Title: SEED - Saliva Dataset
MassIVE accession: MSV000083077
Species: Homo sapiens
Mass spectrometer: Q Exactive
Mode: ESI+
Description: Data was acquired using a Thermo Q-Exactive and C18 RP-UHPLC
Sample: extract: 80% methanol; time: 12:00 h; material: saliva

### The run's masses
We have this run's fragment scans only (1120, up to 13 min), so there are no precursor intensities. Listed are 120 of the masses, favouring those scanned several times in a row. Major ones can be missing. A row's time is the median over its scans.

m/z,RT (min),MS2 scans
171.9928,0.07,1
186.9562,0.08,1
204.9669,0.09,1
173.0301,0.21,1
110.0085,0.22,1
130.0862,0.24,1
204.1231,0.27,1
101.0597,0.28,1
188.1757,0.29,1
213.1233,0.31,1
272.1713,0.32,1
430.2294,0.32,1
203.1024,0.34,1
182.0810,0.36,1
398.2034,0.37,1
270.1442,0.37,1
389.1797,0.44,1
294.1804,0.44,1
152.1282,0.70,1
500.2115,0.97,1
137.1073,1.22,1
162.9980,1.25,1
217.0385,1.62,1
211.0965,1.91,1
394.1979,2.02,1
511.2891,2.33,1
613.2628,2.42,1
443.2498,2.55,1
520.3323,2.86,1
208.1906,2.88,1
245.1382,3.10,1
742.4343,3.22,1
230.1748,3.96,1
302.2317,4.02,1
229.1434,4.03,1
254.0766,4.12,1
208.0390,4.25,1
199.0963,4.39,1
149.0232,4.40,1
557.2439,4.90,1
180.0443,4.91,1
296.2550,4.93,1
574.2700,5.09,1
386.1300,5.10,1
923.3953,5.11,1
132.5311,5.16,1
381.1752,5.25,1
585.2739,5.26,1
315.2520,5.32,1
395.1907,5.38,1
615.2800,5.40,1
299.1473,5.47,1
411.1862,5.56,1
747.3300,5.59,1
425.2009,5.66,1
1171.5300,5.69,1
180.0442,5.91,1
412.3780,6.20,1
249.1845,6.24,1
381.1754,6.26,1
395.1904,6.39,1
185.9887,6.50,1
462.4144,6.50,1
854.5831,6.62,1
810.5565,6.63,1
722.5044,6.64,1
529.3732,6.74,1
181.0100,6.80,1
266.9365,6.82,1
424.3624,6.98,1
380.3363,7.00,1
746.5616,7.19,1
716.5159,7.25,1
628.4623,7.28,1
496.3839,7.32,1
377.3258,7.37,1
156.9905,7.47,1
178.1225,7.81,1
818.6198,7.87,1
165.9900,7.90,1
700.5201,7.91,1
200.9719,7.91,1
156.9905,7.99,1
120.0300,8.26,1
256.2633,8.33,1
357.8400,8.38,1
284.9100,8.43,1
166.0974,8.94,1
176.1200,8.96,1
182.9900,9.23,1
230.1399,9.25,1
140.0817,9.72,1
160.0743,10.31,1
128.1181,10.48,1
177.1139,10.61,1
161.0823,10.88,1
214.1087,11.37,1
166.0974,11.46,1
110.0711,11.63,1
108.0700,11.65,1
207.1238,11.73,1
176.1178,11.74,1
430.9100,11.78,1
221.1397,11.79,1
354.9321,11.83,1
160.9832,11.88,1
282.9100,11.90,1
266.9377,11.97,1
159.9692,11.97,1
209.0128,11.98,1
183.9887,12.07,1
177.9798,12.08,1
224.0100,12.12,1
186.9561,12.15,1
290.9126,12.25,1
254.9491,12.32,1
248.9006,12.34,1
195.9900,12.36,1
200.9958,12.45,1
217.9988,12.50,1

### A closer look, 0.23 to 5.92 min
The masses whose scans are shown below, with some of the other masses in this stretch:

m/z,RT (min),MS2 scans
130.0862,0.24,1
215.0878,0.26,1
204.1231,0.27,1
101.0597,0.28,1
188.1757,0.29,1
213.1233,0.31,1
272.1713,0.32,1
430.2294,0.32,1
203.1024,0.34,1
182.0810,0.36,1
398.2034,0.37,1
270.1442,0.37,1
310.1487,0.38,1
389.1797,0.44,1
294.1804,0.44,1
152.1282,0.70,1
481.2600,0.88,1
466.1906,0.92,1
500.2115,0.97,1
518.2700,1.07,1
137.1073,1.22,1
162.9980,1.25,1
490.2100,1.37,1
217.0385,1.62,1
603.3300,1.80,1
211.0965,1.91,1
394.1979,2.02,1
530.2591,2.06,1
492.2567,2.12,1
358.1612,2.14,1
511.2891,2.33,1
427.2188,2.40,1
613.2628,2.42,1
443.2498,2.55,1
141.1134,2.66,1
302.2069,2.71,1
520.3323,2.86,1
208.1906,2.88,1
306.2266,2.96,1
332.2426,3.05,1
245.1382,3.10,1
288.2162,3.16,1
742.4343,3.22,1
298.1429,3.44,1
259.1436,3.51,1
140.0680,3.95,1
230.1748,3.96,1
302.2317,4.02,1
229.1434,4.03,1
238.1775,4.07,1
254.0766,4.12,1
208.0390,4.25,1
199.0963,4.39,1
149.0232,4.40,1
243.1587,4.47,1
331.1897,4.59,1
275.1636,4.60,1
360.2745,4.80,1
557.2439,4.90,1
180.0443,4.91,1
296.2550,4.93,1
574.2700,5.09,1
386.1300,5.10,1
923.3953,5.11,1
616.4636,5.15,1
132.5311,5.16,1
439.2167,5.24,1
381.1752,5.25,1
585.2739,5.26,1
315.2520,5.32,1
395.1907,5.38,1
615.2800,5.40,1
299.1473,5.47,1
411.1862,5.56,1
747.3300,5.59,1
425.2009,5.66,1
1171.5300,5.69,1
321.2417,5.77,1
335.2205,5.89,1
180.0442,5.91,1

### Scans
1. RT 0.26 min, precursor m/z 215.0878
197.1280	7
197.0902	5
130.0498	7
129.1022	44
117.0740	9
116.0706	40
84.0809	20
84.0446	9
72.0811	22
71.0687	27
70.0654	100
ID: No confident match or formula.

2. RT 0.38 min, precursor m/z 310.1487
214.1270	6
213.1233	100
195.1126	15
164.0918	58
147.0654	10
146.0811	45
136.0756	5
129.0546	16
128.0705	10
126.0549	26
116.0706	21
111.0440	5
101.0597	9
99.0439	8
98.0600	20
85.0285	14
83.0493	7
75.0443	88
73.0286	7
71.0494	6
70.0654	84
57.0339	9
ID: Best ion formula, uncertain: C12H24NO8+.
Fragment ions: 57.0339 C3H5O+; 70.0654 C4H8N+; 71.0494 C4H7O+; 73.0286 C3H5O2+; 75.0443 C3H7O2+; 83.0493 C5H7O+; 85.0285 C4H5O2+; 98.0600 C5H8NO+; 99.0439 C5H7O2+; 101.0597 C5H9O2+; 111.0440 C6H7O2+; 116.0706 C5H10NO2+; 126.0549 C6H8NO2+; 128.0705 C6H10NO2+; 129.0546 C6H9O3+; 136.0756 C8H10NO+; 146.0811 C6H12NO3+; 147.0654 C6H11O4+; 164.0918 C6H14NO4+

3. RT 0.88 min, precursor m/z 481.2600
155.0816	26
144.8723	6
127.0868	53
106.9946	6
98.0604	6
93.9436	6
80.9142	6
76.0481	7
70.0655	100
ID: Fragments with one fitting formula: 155.0816 C7H11N2O2+, 127.0868 C6H11N2O+, 98.0604 C5H8NO+, 70.0655 C4H8N+. Often a marker: 70.0655 (proline immonium); isomers are possible.

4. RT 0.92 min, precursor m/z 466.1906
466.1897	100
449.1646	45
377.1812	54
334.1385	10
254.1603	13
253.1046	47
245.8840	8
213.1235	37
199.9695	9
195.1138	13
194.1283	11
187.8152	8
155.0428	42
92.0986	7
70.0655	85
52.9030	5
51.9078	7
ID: Likely formula C18H29N5O8 ([M+Na]+, ion C18H29N5NaO8+). Another ion of the same compound would help confirm this.
Fragment ions: 70.0655 C4H8N+; 155.0428 C4H8N2NaO3+; 194.1283 C10H16N3O+; 213.1235 C10H17N2O3+; 253.1046 C11H18NaO5+; 449.1646 C18H26N4NaO8+ (loss of NH3); 466.1897 precursor

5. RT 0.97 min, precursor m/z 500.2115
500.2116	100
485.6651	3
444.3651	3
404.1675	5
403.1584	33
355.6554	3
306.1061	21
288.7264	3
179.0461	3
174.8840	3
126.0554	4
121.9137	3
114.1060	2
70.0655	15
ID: Likely formula C22H31N5O7 ([M+Na]+, ion C22H31N5NaO7+).
Fragment ions: 70.0655 C4H8N+; 126.0554 C6H8NO2+; 179.0461 C11H8NaO+; 306.1061 C12H17N3NaO5+; 403.1584 C17H24N4NaO6+ (loss of C5H7NO); 500.2116 precursor
Possible structures for C22H31N5O7 [M+Na]+ (probability): 7% O=C1CCC(C(=O)NCC(=O)N2CCCC2C(=O)N2CCCC2C(=O)N2CCCC2C(=O)O)N1 (in silico); 6% O=C1CCC(C(=O)N2CCCC2C(=O)NCC(=O)N2CCCC2C(=O)N2CCCC2C(=O)O)N1 (in silico); 87% other

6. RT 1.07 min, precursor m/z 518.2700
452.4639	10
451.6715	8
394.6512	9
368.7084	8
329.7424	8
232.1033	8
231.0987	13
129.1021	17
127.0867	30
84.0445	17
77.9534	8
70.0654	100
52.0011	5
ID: Fragments with one fitting formula: 129.1021 C6H13N2O+, 127.0867 C6H11N2O+, 84.0445 C4H6NO+, 70.0654 C4H8N+. Often a marker: 84.0445 (glutamate or glutamine fragment), 70.0654 (proline immonium); isomers are possible.

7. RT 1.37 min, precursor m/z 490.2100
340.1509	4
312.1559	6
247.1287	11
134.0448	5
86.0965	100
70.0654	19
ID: Fragments with one fitting formula: 86.0965 C5H12N+, 70.0654 C4H8N+. Often a marker: 86.0965 (leucine or isoleucine immonium), 70.0654 (proline immonium); isomers are possible.

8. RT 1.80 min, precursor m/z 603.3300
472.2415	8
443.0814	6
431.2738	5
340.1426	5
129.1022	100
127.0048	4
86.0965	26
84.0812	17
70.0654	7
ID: Fragments with one fitting formula: 129.1022 C6H13N2O+, 86.0965 C5H12N+, 84.0812 C5H10N+, 70.0654 C4H8N+. Often a marker: 86.0965 (leucine or isoleucine immonium), 84.0812 (lysine or pipecolate immonium); isomers are possible.

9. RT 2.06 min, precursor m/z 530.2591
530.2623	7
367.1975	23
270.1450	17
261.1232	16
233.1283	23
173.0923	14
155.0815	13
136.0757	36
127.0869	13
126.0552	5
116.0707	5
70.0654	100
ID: Likely formula C26H35N5O7 ([M+H]+, ion C26H36N5O7+). Likely class: Polypeptides.
Fragment ions: 70.0654 C4H8N+; 116.0707 C5H10NO2+; 126.0552 C6H8NO2+; 127.0869 C6H11N2O+; 136.0757 C8H10NO+; 155.0815 C7H11N2O2+; 173.0923 C7H13N2O3+; 233.1283 C13H17N2O2+; 261.1232 C14H17N2O3+; 270.1450 C12H20N3O4+; 367.1975 C17H27N4O5+; 530.2623 precursor
Possible structures for C26H35N5O7 [M+H]+ (probability): 19% NC(Cc1ccc(O)cc1)C(=O)N1CCCC1C(=O)N1CCCC1C(=O)NCC(=O)N1CCCC1C(=O)O (in silico); 81% other

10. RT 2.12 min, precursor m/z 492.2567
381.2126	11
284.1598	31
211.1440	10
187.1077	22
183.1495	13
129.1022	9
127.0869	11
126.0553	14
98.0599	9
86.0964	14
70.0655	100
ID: Fragments with one fitting formula: 129.1022 C6H13N2O+, 127.0869 C6H11N2O+, 126.0553 C6H8NO2+, 98.0599 C5H8NO+, 86.0964 C5H12N+, 70.0655 C4H8N+. Often a marker: 70.0655 (proline immonium); isomers are possible.

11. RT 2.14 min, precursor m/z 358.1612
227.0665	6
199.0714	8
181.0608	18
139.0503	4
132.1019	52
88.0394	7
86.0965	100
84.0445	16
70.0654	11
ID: Likely formula C15H23N3O7 ([M+H]+, ion C15H24N3O7+).
Fragment ions: 70.0654 C4H8N+; 84.0445 C4H6NO+; 86.0965 C5H12N+; 88.0394 C3H6NO2+; 132.1019 C6H14NO2+; 139.0503 C6H7N2O2+; 181.0608 C8H9N2O3+; 199.0714 C8H11N2O4+; 227.0665 C9H11N2O5+
Possible structures for C15H23N3O7 [M+H]+ (probability): 14% CCC(C)C(NC(=O)C(CC(=O)O)NC(=O)C1CCC(=O)N1)C(=O)O (in silico); 86% other

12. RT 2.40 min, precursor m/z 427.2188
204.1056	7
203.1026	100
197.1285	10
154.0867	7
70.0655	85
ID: Likely formula C19H30N4O7 ([M+H]+, ion C19H31N4O7+). Likely class: Polypeptides.
Fragment ions: 70.0655 C4H8N+; 154.0867 C8H12NO2+; 197.1285 C10H17N2O2+; 203.1026 C8H15N2O4+
Possible structures for C19H30N4O7 [M+H]+ (probability): 7% CCC(C)C(NC(=O)C1CCC(=O)N1)C(=O)N1CCCC1C(=O)NC(CO)C(=O)O (in silico); 5% CC(C)CC(NC(=O)C1CCC(=O)N1)C(=O)N1CCCC1C(=O)NC(CO)C(=O)O (in silico); 88% other

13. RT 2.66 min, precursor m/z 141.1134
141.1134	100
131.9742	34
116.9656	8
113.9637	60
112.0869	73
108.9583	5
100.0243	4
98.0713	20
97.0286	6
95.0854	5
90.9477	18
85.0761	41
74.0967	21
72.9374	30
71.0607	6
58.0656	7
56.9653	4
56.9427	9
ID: Tentatively 1,3,5,7-tetrazatricyclo[5.1.1.13,5]decane, C1N2CN1CN1CN(C1)C2 or a related isomer (C6H12N4, [M+H]+).

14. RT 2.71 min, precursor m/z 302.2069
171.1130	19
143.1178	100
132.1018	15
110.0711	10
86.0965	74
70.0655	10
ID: Likely formula C14H27N3O4 ([M+H]+, ion C14H28N3O4+).
Fragment ions: 70.0655 C4H8N+; 86.0965 C5H12N+; 110.0711 C5H8N3+; 132.1018 C6H14NO2+; 143.1178 C7H15N2O+; 171.1130 C8H15N2O2+
Possible structures for C14H27N3O4 [M+H]+ (probability): 17% Gly-Ile-Ile, CCC(C)C(NC(=O)C(NC(=O)CN)C(C)CC)C(=O)O; 5% Gly-Leu-Ile, CCC(C)C(NC(=O)C(CC(C)C)NC(=O)CN)C(=O)O; 4% Gly-Ile-Leu, CCC(C)C(NC(=O)CN)C(=O)NC(CC(C)C)C(=O)O; 74% other

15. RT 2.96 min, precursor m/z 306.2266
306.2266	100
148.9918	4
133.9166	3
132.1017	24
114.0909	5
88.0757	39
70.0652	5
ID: Best ion formula, uncertain: C15H32NO5+. Another ion of the same compound would help confirm this.
Fragment ions: 70.0652 C4H8N+; 88.0757 C4H10NO+; 114.0909 C6H12NO+; 132.1017 C6H14NO2+; 306.2266 precursor

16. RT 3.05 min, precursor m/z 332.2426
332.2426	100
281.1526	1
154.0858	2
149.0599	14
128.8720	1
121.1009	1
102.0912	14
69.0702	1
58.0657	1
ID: The ion is best explained as C17H34NO5+.
Fragment ions: 58.0657 C3H8N+; 69.0702 C5H9+; 102.0912 C5H12NO+; 121.1009 C9H13+; 149.0599 C9H9O2+; 154.0858 C8H12NO2+; 332.2426 precursor

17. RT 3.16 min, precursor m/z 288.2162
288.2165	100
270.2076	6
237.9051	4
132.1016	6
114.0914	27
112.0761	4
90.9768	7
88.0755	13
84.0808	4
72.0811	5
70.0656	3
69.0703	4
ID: Best ion formula, uncertain: C15H30NO4+.
Fragment ions: 69.0703 C5H9+; 70.0656 C4H8N+; 72.0811 C4H10N+; 84.0808 C5H10N+; 88.0755 C4H10NO+; 112.0761 C6H10NO+; 114.0914 C6H12NO+; 132.1016 C6H14NO2+; 270.2076 C15H28NO3+ (loss of H2O); 288.2165 precursor

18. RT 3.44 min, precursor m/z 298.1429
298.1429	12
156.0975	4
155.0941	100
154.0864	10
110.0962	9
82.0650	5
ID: Best ion formula, uncertain: C18H20NO3+.
Fragment ions: 82.0650 C5H8N+; 110.0962 C7H12N+; 154.0864 C8H12NO2+; 298.1429 precursor

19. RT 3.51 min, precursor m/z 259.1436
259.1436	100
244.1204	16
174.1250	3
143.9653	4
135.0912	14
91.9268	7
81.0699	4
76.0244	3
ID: Best ion formula, uncertain: C15H19N2O2+.
Fragment ions: 81.0699 C6H9+; 135.0912 C8H11N2+; 244.1204 C14H16N2O2+•; 259.1436 precursor

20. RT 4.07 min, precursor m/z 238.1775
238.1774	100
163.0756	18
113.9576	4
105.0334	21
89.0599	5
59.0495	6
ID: Ion formula C12H25NNaO2+; adduct and structure open. Another ion of the same compound would help confirm this.

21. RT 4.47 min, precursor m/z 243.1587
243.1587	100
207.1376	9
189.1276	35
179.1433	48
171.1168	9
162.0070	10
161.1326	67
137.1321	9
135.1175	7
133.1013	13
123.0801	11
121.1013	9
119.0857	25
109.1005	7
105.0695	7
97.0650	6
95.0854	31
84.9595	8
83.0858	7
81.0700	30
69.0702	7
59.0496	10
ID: Likely formula C13H22O4 ([M+H]+, ion C13H23O4+). Likely class: Fatty Acyls.
Fragment ions: 59.0496 C3H7O+; 69.0702 C5H9+; 81.0700 C6H9+; 83.0858 C6H11+; 95.0854 C7H11+; 97.0650 C6H9O+; 105.0695 C8H9+; 109.1005 C8H13+; 119.0857 C9H11+; 121.1013 C9H13+; 123.0801 C8H11O+; 133.1013 C10H13+; 135.1175 C10H15+; 137.1321 C10H17+; 161.1326 C12H17+; 171.1168 C13H15+; 179.1433 C12H19O+ (loss of CH2O2 + H2O); 189.1276 C13H17O+ (loss of 3 H2O); 207.1376 C13H19O2+ (loss of 2 H2O); 243.1587 precursor

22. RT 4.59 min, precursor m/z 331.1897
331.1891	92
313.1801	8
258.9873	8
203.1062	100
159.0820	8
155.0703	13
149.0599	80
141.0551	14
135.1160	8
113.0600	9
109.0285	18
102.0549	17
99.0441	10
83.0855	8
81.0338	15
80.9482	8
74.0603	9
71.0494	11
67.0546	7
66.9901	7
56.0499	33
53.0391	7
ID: Ion formula C20H27O4+; adduct and structure open.
Fragment ions: 53.0391 C4H5+; 67.0546 C5H7+; 71.0494 C4H7O+; 81.0338 C5H5O+; 83.0855 C6H11+; 99.0441 C5H7O2+; 109.0285 C6H5O2+; 113.0600 C6H9O2+; 135.1160 C10H15+; 141.0551 C7H9O3+; 149.0599 C9H9O2+; 155.0703 C8H11O3+; 203.1062 C13H15O2+; 313.1801 C20H25O3+ (loss of H2O); 331.1891 precursor

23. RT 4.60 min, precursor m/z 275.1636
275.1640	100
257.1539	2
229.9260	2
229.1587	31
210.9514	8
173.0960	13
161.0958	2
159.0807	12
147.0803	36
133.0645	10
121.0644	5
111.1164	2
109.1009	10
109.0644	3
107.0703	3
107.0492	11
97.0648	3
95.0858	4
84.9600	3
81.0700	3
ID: Ion formula C17H23O3+; adduct and structure open. Likely class: Prenol lipids.
Fragment ions: 81.0700 C6H9+; 95.0858 C7H11+; 97.0648 C6H9O+; 107.0492 C7H7O+; 107.0703 C4H11O3+; 109.0644 C7H9O+; 109.1009 C8H13+; 111.1164 C8H15+; 121.0644 C8H9O+; 133.0645 C9H9O+; 147.0803 C10H11O+; 159.0807 C11H11O+; 161.0958 C11H13O+; 173.0960 C12H13O+; 229.1587 C16H21O+ (loss of CH2O2); 257.1539 C17H21O2+ (loss of H2O); 275.1640 precursor

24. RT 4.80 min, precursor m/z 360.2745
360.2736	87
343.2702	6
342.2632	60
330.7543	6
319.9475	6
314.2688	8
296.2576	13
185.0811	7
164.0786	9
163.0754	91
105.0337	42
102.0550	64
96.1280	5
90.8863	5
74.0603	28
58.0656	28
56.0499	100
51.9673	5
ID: Likely formula C19H37NO5 ([M+H]+, ion C19H38NO5+). Likely class: Carboxylic acids and derivatives.
Fragment ions: 56.0499 C3H6N+; 58.0656 C3H8N+; 74.0603 C3H8NO+; 102.0550 C4H8NO2+; 105.0337 C7H5O+; 163.0754 C10H11O2+; 185.0811 C9H13O4+; 296.2576 C18H34NO2+ (loss of CH2O2 + H2O); 314.2688 C18H36NO3+ (loss of CH2O2); 342.2632 C19H36NO4+ (loss of H2O); 360.2736 precursor

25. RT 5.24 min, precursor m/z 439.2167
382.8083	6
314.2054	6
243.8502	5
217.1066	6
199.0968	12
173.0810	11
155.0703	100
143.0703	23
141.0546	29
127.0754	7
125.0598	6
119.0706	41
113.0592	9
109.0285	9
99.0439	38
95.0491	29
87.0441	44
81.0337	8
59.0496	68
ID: Best ion formula, uncertain: C19H35O11+.
Fragment ions: 59.0496 C3H7O+; 81.0337 C5H5O+; 87.0441 C4H7O2+; 95.0491 C6H7O+; 99.0439 C5H7O2+; 109.0285 C6H5O2+; 113.0592 C6H9O2+; 119.0706 C5H11O3+; 125.0598 C7H9O2+; 127.0754 C7H11O2+; 141.0546 C7H9O3+; 143.0703 C7H11O3+; 155.0703 C8H11O3+; 173.0810 C8H13O4+; 199.0968 C10H15O4+; 217.1066 C10H17O5+

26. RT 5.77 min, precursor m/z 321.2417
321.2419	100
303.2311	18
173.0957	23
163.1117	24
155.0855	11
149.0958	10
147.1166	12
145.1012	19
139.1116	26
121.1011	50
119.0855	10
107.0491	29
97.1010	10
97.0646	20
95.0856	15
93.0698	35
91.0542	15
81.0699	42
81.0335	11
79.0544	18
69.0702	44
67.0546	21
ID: Level 3: related to FA 18:3;O, with +C2H2 (+26.0157 Da). Ion C20H33O3+, neutral C20H32O3. The link is tentative.
Fragment ions: 67.0546 C5H7+; 69.0702 C5H9+; 79.0544 C6H7+; 81.0335 C5H5O+; 81.0699 C6H9+; 91.0542 C7H7+; 93.0698 C7H9+; 95.0856 C7H11+; 97.0646 C6H9O+; 97.1010 C7H13+; 107.0491 C7H7O+; 119.0855 C9H11+; 121.1011 C9H13+; 139.1116 C9H15O+; 145.1012 C11H13+; 147.1166 C11H15+; 149.0958 C10H13O+; 163.1117 C11H15O+; 303.2311 C20H31O2+ (loss of H2O); 321.2419 precursor

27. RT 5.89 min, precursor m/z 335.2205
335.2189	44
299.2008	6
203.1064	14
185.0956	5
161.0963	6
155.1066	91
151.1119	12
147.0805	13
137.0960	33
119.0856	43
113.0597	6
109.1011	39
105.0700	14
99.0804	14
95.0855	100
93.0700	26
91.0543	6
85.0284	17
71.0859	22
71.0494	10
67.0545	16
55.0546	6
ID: Ion formula C20H31O4+; adduct and structure open.
Fragment ions: 55.0546 C4H7+; 67.0545 C5H7+; 71.0494 C4H7O+; 71.0859 C5H11+; 85.0284 C4H5O2+; 91.0543 C7H7+; 93.0700 C7H9+; 95.0855 C7H11+; 99.0804 C6H11O+; 105.0700 C8H9+; 109.1011 C8H13+; 113.0597 C6H9O2+; 119.0856 C9H11+; 137.0960 C9H13O+; 147.0805 C10H11O+; 151.1119 C10H15O+; 155.1066 C9H15O2+; 161.0963 C11H13O+; 203.1064 C13H15O2+; 299.2008 C20H27O2+ (loss of 2 H2O); 335.2189 precursor

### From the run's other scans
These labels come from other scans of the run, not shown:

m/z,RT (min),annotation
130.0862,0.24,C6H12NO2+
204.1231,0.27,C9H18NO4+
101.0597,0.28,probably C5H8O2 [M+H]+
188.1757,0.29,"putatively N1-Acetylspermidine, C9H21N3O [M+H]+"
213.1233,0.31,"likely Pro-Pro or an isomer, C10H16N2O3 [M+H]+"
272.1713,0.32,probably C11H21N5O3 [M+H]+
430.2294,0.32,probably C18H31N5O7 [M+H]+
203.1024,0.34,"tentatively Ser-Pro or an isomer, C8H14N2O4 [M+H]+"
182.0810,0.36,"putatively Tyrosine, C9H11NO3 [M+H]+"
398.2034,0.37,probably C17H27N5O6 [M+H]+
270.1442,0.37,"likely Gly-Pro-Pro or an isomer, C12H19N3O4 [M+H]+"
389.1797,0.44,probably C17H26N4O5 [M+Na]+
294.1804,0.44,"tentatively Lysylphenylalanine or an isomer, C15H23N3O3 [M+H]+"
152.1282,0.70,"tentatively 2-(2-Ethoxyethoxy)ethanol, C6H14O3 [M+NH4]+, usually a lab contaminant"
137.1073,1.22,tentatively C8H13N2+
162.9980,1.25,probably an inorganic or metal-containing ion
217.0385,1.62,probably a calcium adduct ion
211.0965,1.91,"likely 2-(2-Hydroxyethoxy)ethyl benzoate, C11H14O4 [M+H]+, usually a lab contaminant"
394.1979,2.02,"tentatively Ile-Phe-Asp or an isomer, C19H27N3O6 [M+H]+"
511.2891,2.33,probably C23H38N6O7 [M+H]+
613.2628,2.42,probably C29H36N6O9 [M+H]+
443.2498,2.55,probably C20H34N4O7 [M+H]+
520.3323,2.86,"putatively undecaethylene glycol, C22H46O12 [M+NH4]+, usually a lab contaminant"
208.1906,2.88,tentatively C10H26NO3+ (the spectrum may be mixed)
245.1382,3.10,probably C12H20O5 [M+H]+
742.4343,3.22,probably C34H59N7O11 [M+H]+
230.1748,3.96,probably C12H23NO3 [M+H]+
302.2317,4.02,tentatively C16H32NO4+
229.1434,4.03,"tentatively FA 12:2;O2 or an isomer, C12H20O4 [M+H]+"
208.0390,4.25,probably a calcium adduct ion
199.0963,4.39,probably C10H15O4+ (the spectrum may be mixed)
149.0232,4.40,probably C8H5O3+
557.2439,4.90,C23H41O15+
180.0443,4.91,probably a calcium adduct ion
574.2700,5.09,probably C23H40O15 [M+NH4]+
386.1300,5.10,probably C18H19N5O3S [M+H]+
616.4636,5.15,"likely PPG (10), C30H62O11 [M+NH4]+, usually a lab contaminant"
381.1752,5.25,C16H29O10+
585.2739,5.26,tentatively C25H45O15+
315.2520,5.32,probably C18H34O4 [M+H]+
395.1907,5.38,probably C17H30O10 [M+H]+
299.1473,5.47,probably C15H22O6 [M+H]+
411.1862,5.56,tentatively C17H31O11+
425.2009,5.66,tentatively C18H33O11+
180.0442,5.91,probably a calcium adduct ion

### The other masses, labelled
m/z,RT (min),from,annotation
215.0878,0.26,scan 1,unknown
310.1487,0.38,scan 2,tentatively C12H24NO8+
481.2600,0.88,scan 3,unknown
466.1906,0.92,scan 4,probably C18H29N5O8 [M+Na]+
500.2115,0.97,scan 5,probably C22H31N5O7 [M+Na]+
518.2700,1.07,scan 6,unknown
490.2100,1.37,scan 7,unknown
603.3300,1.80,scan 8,unknown
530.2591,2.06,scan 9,probably C26H35N5O7 [M+H]+
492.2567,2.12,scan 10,unknown
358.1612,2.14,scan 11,probably C15H23N3O7 [M+H]+
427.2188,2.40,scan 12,probably C19H30N4O7 [M+H]+
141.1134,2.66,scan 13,"tentatively 1,3,5,7-tetrazatricyclo[5.1.1.13,5]decane or an isomer, C6H12N4 [M+H]+, usually a lab contaminant"
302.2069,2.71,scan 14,probably C14H27N3O4 [M+H]+
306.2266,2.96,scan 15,tentatively C15H32NO5+
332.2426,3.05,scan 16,C17H34NO5+
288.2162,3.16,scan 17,tentatively C15H30NO4+
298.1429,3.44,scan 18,tentatively C18H20NO3+
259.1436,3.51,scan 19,tentatively C15H19N2O2+
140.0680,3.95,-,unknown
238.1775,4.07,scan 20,probably C12H25NNaO2+
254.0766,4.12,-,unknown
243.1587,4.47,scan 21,probably C13H22O4 [M+H]+
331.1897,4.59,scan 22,C20H27O4+
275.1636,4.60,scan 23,C17H23O3+
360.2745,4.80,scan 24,probably C19H37NO5 [M+H]+
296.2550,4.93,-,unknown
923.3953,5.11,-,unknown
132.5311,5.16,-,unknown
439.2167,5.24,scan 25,tentatively C19H35O11+
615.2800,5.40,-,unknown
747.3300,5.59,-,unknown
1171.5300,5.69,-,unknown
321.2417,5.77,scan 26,C20H33O3+
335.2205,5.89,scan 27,C20H31O4+